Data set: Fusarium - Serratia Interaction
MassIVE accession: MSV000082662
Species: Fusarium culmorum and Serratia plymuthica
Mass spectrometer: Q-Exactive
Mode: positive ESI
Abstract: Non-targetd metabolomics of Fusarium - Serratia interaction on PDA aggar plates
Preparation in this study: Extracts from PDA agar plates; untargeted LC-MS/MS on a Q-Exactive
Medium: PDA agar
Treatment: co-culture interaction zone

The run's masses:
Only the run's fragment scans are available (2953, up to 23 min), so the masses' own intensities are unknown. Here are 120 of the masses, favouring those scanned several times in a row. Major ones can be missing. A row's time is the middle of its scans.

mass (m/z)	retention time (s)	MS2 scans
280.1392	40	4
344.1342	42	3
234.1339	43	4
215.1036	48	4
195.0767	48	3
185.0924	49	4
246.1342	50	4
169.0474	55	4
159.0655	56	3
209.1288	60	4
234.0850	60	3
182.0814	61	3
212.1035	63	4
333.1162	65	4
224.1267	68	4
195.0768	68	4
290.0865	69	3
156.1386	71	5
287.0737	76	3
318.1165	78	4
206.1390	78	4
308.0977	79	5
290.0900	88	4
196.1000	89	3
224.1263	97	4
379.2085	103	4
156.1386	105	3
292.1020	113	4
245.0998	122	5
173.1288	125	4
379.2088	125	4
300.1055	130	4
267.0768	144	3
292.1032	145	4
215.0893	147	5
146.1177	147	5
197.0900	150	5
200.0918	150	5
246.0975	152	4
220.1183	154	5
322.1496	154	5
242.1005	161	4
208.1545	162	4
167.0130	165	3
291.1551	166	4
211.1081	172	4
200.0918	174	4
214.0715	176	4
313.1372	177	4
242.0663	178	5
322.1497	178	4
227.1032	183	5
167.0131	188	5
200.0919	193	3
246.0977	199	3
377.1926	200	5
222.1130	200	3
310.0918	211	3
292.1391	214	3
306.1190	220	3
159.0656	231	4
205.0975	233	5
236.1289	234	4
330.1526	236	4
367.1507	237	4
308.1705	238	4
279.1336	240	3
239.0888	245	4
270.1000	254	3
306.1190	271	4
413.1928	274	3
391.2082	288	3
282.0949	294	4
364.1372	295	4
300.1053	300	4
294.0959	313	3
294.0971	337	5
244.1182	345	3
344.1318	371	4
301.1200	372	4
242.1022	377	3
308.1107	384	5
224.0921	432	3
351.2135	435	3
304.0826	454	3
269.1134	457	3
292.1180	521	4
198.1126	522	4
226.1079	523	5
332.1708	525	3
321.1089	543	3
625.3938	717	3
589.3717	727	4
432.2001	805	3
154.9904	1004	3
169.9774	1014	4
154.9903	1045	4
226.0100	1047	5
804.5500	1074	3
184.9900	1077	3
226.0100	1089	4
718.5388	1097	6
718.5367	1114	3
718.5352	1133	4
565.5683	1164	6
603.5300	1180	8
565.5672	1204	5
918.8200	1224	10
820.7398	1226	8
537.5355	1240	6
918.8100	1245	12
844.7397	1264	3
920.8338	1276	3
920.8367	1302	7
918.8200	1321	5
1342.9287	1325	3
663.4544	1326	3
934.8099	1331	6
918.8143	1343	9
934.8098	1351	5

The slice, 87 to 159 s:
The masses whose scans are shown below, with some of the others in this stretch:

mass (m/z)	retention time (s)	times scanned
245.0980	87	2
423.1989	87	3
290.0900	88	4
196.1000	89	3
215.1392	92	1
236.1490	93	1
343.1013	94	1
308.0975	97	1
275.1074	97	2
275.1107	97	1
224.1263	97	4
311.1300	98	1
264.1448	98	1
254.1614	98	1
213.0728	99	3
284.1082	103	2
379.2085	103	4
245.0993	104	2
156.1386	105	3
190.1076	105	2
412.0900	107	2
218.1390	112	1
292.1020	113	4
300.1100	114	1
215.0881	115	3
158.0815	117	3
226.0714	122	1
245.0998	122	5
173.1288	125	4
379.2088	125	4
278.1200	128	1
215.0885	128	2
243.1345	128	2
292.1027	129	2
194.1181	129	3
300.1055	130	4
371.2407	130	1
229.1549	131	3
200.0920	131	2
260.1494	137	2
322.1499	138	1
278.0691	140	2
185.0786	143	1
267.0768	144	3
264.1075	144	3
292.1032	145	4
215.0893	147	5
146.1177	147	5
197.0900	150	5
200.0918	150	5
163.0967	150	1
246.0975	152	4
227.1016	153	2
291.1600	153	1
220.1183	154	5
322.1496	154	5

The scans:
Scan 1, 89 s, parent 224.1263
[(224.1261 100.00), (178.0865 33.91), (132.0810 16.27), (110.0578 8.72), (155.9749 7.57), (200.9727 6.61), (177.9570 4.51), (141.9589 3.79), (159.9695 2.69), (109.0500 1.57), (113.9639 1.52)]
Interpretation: Best ion formula, uncertain: C10H19NNaO3+.

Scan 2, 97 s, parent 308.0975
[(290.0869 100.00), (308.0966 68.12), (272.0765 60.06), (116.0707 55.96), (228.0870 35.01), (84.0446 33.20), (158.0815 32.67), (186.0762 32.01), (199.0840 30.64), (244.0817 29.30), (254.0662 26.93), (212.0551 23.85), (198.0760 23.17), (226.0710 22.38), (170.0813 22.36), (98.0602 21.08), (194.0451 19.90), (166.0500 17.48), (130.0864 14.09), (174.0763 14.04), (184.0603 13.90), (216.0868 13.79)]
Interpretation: Ion formula C11H18NO9+; adduct and structure open.
Peaks:
  308.0966 precursor
  290.0869 C11H16NO8+ (H2O lost)
  272.0765 C11H14NO7+ (2 H2O lost)
  254.0662 C11H12NO6+ (3 H2O lost)
  244.0817 C10H14NO6+ (CH2O2 + H2O lost)
  228.0870 C10H14NO5+ (CH4O4 lost)
  226.0710 C10H12NO5+
  216.0868 C9H14NO5+ (C2H4O4 lost)
  212.0551 C9H10NO5+
  199.0840 C9H13NO4+•
  198.0760 C9H12NO4+
  194.0451 C9H8NO4+
  186.0762 C8H12NO4+
  184.0603 C8H10NO4+
  174.0763 C7H12NO4+
  170.0813 C8H12NO3+
  166.0500 C8H8NO3+
  158.0815 C7H12NO3+
  130.0864 C6H12NO2+
  116.0707 C5H10NO2+
  98.0602 C5H8NO+
  84.0446 C4H6NO+

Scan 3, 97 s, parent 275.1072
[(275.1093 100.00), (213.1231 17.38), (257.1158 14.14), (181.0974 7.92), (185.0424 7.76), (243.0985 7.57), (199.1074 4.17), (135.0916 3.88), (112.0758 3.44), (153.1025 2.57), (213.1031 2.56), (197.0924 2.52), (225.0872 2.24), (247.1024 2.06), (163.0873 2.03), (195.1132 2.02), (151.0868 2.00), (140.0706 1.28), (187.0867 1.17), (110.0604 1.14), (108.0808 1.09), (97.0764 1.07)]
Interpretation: Small ions: 135.0916 C8H11N2+, 110.0604 C6H8NO+, 108.0808 C7H10N+, 97.0764 C5H9N2+.

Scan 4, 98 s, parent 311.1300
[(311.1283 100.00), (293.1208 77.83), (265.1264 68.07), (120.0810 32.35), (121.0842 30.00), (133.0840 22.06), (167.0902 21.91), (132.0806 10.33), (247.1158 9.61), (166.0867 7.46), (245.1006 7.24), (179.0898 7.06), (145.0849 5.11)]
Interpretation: Losses from the precursor: H2O to 293.1208. Small ions: 132.0806 C9H10N+, 120.0810 C8H10N+.

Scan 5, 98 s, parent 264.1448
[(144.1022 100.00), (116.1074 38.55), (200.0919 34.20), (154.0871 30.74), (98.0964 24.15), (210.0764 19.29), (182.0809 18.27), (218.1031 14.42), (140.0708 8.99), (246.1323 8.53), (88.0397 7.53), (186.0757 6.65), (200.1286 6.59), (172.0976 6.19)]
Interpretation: C11H22NO6+; most likely C11H21NO6 as [M+H]+. No structure assigned. Likely class: Carboxylic acids and derivatives.
Peaks:
  218.1031 C9H16NO5+ (C2H6O lost)
  200.1286 C10H18NO3+ (CH2O2 + H2O lost)
  200.0919 C9H14NO4+
  186.0757 C8H12NO4+
  182.0809 C9H12NO3+
  172.0976 C8H14NO3+ (C3H8O3 lost)
  154.0871 C8H12NO2+
  144.1022 C7H14NO2+
  140.0708 C7H10NO2+
  116.1074 C6H14NO+
  98.0964 C6H12N+
  88.0397 C3H6NO2+

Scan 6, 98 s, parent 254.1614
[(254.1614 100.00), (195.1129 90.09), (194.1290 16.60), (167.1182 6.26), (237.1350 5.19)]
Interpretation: Tentatively Verpacamide A, NC(N)=NCCCC1NC(=O)C2CCCN2C1=O or a related isomer (C11H19N5O2, [M+H]+).
Peaks:
  254.1614 precursor
  237.1350 C11H17N4O2+ (NH3 lost)
  195.1129 C10H15N2O2+ (CH5N3 lost)
  194.1290 C10H16N3O+ (CH4N2O lost)
  167.1182 C9H15N2O+ (C2H5N3O lost)

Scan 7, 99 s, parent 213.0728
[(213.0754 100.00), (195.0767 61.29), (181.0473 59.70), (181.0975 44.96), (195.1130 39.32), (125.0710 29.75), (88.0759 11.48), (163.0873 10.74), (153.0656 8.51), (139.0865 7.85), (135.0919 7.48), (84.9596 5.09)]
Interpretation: Losses from the precursor: CH4O to 181.0473.

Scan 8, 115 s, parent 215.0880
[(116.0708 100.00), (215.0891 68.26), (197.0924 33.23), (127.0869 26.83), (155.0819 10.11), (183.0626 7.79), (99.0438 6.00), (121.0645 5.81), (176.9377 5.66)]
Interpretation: Unassigned.

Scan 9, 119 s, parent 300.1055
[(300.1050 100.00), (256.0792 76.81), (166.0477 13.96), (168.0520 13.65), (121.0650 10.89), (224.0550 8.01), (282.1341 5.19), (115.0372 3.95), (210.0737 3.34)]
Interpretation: C11H19NNaO7+; most likely C11H19NO7 as [M+Na]+. No structure assigned.
Peaks:
  300.1050 precursor
  256.0792 C9H15NNaO6+ (C2H4O lost)
  210.0737 C8H13NNaO4+ (C3H6O3 lost)
  166.0477 C6H9NNaO3+
  121.0650 C8H9O+
  115.0372 C3H8NaO3+

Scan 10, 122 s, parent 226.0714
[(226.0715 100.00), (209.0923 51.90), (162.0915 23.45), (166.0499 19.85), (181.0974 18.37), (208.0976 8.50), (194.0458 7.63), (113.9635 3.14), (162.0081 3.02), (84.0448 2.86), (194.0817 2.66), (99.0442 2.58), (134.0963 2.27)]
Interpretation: Ion formula C10H12NO5+; adduct and structure open. A better scan would help confirm this.

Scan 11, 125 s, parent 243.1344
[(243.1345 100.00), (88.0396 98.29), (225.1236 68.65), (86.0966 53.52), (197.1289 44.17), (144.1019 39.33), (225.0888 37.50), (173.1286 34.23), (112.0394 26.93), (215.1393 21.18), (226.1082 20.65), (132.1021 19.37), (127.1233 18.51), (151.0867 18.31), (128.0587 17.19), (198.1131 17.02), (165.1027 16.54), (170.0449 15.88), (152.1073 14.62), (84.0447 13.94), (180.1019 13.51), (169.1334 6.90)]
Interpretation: C11H19N2O4+; most likely C11H18N2O4 as [M+H]+. No structure assigned.
Peaks:
  243.1345 precursor
  226.1082 C11H16NO4+ (NH3 lost)
  225.1236 C11H17N2O3+ (H2O lost)
  215.1393 C10H19N2O3+ (CO lost)
  198.1131 C10H16NO3+ (CH3NO lost)
  197.1289 C10H17N2O2+ (CH2O2 lost)
  180.1019 C10H14NO2+ (CH5NO2 lost)
  173.1286 C8H17N2O2+ (C3H2O2 lost)
  170.0449 C7H8NO4+ (C4H11N lost)
  169.1334 C9H17N2O+ (C2H2O3 lost)
  165.1027 C9H13N2O+ (C2H6O3 lost)
  152.1073 C9H14NO+ (C2H5NO3 lost)
  151.0867 C8H11N2O+ (C3H8O3 lost)
  144.1019 C7H14NO2+ (C4H5NO2 lost)
  132.1021 C6H14NO2+
  127.1233 C7H15N2+
  112.0394 C5H6NO2+
  88.0396 C3H6NO2+
  86.0966 C5H12N+
  84.0447 C4H6NO+

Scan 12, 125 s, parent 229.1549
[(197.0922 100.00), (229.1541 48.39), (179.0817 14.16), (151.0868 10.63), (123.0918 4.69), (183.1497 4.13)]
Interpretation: Best ion formula, uncertain: C11H21N2O3+.

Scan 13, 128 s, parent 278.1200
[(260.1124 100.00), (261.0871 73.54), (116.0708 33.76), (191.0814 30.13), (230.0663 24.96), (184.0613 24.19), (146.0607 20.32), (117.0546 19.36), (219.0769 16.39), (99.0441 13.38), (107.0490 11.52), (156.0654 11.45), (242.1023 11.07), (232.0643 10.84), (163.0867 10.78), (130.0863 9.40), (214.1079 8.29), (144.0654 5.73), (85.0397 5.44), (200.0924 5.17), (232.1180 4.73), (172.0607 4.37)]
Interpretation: Small ions: 116.0708 C5H10NO2+.

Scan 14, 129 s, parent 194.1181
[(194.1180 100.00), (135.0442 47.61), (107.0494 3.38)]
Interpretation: Ion formula C11H16NO2+; adduct and structure open.
Peaks:
  194.1180 precursor
  135.0442 C8H7O2+ (C3H9N lost)
  107.0494 C7H7O+ (C4H9NO lost)

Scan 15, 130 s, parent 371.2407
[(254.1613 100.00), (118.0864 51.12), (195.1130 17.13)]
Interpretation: Small ions: 118.0864 C5H12NO2+.

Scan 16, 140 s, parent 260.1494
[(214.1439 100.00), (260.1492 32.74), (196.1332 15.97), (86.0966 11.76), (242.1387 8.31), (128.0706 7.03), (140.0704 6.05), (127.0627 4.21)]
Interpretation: C12H22NO5+; most likely C12H21NO5 as [M+H]+. No structure assigned. Likely class: Carboxylic acids and derivatives.
Peaks:
  260.1492 precursor
  242.1387 C12H20NO4+ (H2O lost)
  214.1439 C11H20NO3+ (CH2O2 lost)
  196.1332 C11H18NO2+ (CH2O2 + H2O lost)
  140.0704 C7H10NO2+
  128.0706 C6H10NO2+
  86.0966 C5H12N+

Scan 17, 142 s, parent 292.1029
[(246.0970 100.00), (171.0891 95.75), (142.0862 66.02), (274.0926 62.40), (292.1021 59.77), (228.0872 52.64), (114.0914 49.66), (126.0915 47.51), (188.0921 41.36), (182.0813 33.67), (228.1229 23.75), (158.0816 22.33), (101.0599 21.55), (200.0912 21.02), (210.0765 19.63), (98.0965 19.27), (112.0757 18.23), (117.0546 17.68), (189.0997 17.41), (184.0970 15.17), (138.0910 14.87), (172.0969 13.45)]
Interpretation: Ion formula C11H18NO8+; adduct and structure open. Likely class: Carboxylic acids and derivatives.
Peaks:
  292.1021 precursor
  274.0926 C11H16NO7+ (H2O lost)
  246.0970 C10H16NO6+ (CH2O2 lost)
  228.0872 C10H14NO5+ (CH2O2 + H2O lost)
  210.0765 C10H12NO4+
  200.0912 C9H14NO4+ (C2H4O4 lost)
  188.0921 C8H14NO4+
  184.0970 C9H14NO3+
  182.0813 C9H12NO3+
  172.0969 C8H14NO3+
  158.0816 C7H12NO3+
  142.0862 C7H12NO2+
  138.0910 C8H12NO+
  126.0915 C7H12NO+
  117.0546 C5H9O3+
  114.0914 C6H12NO+
  112.0757 C6H10NO+
  101.0599 C5H9O2+
  98.0965 C6H12N+

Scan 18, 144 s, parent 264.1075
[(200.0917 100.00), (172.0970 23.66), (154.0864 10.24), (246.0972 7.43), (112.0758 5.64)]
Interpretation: C10H18NO7+; most likely C10H17NO7 as [M+H]+. No structure assigned. Likely class: Carboxylic acids and derivatives.
Possible structures for C10H17NO7 [M+H]+ (probability):
  CC(C)C(NC(C(=O)O)C(O)CC(=O)O)C(=O)O (in silico) 9%
  O=C(O)CCCCC(NC(CO)C(=O)O)C(=O)O (in silico) 4%
  CC(C)C(O)C(NC(CC(=O)O)C(=O)O)C(=O)O (in silico) 3%
  CC(C)CC(NC(C(=O)O)C(O)C(=O)O)C(=O)O (in silico) 3%
  none of these 81%
Peaks:
  246.0972 C10H16NO6+ (H2O lost)
  200.0917 C9H14NO4+ (CH2O2 + H2O lost)
  172.0970 C8H14NO3+ (C2H4O4 lost)
  154.0864 C8H12NO2+
  112.0758 C6H10NO+

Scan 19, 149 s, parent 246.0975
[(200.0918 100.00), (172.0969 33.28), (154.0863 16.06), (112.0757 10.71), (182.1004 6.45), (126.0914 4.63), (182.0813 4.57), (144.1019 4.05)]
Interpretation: Ion formula C10H16NO6+; adduct and structure open. Likely class: Carboxylic acids and derivatives.
Peaks:
  200.0918 C9H14NO4+ (CH2O2 lost)
  182.0813 C9H12NO3+ (CH2O2 + H2O lost)
  172.0969 C8H14NO3+ (C2H2O3 lost)
  154.0863 C8H12NO2+ (C2H4O4 lost)
  144.1019 C7H14NO2+
  126.0914 C7H12NO+
  112.0757 C6H10NO+

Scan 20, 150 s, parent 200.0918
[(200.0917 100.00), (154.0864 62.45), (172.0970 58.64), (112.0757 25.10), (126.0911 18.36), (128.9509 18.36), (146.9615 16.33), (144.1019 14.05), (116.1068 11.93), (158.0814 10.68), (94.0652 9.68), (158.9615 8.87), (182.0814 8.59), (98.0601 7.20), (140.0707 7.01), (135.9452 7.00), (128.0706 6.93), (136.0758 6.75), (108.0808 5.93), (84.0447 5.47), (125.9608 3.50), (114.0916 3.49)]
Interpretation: Ion formula C9H14NO4+; adduct and structure open.
Peaks:
  200.0917 precursor
  182.0814 C9H12NO3+ (H2O lost)
  172.0970 C8H14NO3+ (CO lost)
  158.0814 C7H12NO3+ (C2H2O lost)
  154.0864 C8H12NO2+ (CH2O2 lost)
  144.1019 C7H14NO2+ (C2O2 lost)
  140.0707 C7H10NO2+ (C2H4O2 lost)
  136.0758 C8H10NO+ (CH2O2 + H2O lost)
  128.0706 C6H10NO2+ (C3H4O2 lost)
  126.0911 C7H12NO+ (C2H2O3 lost)
  116.1068 C6H14NO+ (C3O3 lost)
  114.0916 C6H12NO+ (C3H2O3 lost)
  112.0757 C6H10NO+ (C3H4O3 lost)
  108.0808 C7H10N+ (C2H4O4 lost)
  98.0601 C5H8NO+
  94.0652 C6H8N+
  84.0447 C4H6NO+

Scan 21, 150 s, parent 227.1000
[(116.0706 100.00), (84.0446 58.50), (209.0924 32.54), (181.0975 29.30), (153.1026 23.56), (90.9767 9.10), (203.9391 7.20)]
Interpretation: C10H15N2O4+; most likely C10H14N2O4 as [M+H]+. No structure assigned.
Peaks:
  209.0924 C10H13N2O3+ (H2O lost)
  181.0975 C9H13N2O2+ (CH2O2 lost)
  153.1026 C8H13N2O+ (C2H2O3 lost)
  116.0706 C5H10NO2+
  84.0446 C4H6NO+

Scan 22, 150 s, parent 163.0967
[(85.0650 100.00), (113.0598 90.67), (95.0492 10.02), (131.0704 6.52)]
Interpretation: C7H15O4+; most likely C7H14O4 as [M+H]+. No structure assigned.
Peaks:
  131.0704 C6H11O3+ (CH4O lost)
  113.0598 C6H9O2+
  95.0492 C6H7O+
  85.0650 C5H9O+ (C2H6O3 lost)

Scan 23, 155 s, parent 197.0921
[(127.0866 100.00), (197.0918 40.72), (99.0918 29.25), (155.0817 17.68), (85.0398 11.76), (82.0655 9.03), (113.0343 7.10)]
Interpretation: Ion formula C9H13N2O3+; adduct and structure open.
Peaks:
  197.0918 precursor
  155.0817 C7H11N2O2+ (C2H2O lost)
  127.0866 C6H11N2O+ (C3H2O2 lost)
  113.0343 C4H5N2O2+ (C5H8O lost)
  99.0918 C5H11N2+ (C4H2O3 lost)
  85.0398 C3H5N2O+
  82.0655 C5H8N+

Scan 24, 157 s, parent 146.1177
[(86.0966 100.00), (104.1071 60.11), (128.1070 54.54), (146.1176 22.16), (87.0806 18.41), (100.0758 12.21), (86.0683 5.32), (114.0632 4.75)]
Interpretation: Ion formula C7H16NO2+; adduct and structure open.
Peaks:
  146.1176 precursor
  128.1070 C7H14NO+ (H2O lost)
  104.1071 C5H14NO+ (C2H2O lost)
  100.0758 C5H10NO+ (C2H6O lost)
  87.0806 C5H11O+ (C2H5NO lost)
  86.0966 C5H12N+ (C2H4O2 lost)

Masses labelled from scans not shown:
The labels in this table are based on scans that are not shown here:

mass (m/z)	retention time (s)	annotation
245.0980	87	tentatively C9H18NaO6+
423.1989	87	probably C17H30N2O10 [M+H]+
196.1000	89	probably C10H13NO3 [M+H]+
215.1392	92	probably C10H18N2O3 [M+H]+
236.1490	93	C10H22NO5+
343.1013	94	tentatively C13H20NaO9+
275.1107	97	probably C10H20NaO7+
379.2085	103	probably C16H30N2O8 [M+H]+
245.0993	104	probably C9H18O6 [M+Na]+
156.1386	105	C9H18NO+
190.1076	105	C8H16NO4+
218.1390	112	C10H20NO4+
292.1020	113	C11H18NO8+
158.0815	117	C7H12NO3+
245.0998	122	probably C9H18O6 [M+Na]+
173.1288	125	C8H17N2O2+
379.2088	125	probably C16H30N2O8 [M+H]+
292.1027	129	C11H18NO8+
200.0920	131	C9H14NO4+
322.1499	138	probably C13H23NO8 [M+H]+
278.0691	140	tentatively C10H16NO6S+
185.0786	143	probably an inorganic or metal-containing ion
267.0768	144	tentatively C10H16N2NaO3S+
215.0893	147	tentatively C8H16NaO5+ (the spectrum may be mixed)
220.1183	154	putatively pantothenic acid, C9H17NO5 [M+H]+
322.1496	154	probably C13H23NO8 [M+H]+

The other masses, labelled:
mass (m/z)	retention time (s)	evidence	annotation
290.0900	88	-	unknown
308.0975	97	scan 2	C11H18NO9+
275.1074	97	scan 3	unknown
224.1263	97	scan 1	tentatively C10H19NNaO3+
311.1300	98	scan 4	unknown
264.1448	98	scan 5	probably C11H21NO6 [M+H]+
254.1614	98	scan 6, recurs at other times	tentatively Verpacamide A or an isomer, C11H19N5O2 [M+H]+ (perhaps background, or a peak's tail)
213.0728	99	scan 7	unknown
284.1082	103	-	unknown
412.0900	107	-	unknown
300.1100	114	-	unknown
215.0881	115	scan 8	unknown
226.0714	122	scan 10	probably C10H12NO5+
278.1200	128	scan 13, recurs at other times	unknown (perhaps background, or a peak's tail)
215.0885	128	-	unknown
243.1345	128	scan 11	probably C11H18N2O4 [M+H]+
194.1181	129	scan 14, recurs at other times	C11H16NO2+ (perhaps background, or a peak's tail)
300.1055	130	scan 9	probably C11H19NO7 [M+Na]+
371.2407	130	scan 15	unknown
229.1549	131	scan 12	tentatively C11H21N2O3+
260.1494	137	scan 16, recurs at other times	probably C12H21NO5 [M+H]+ (perhaps background, or a peak's tail)
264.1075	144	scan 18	probably C10H17NO7 [M+H]+
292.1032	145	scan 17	C11H18NO8+
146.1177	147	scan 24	C7H16NO2+
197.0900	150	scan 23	C9H13N2O3+
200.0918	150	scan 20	C9H14NO4+
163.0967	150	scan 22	probably C7H14O4 [M+H]+
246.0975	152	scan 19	C10H16NO6+
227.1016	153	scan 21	probably C10H14N2O4 [M+H]+
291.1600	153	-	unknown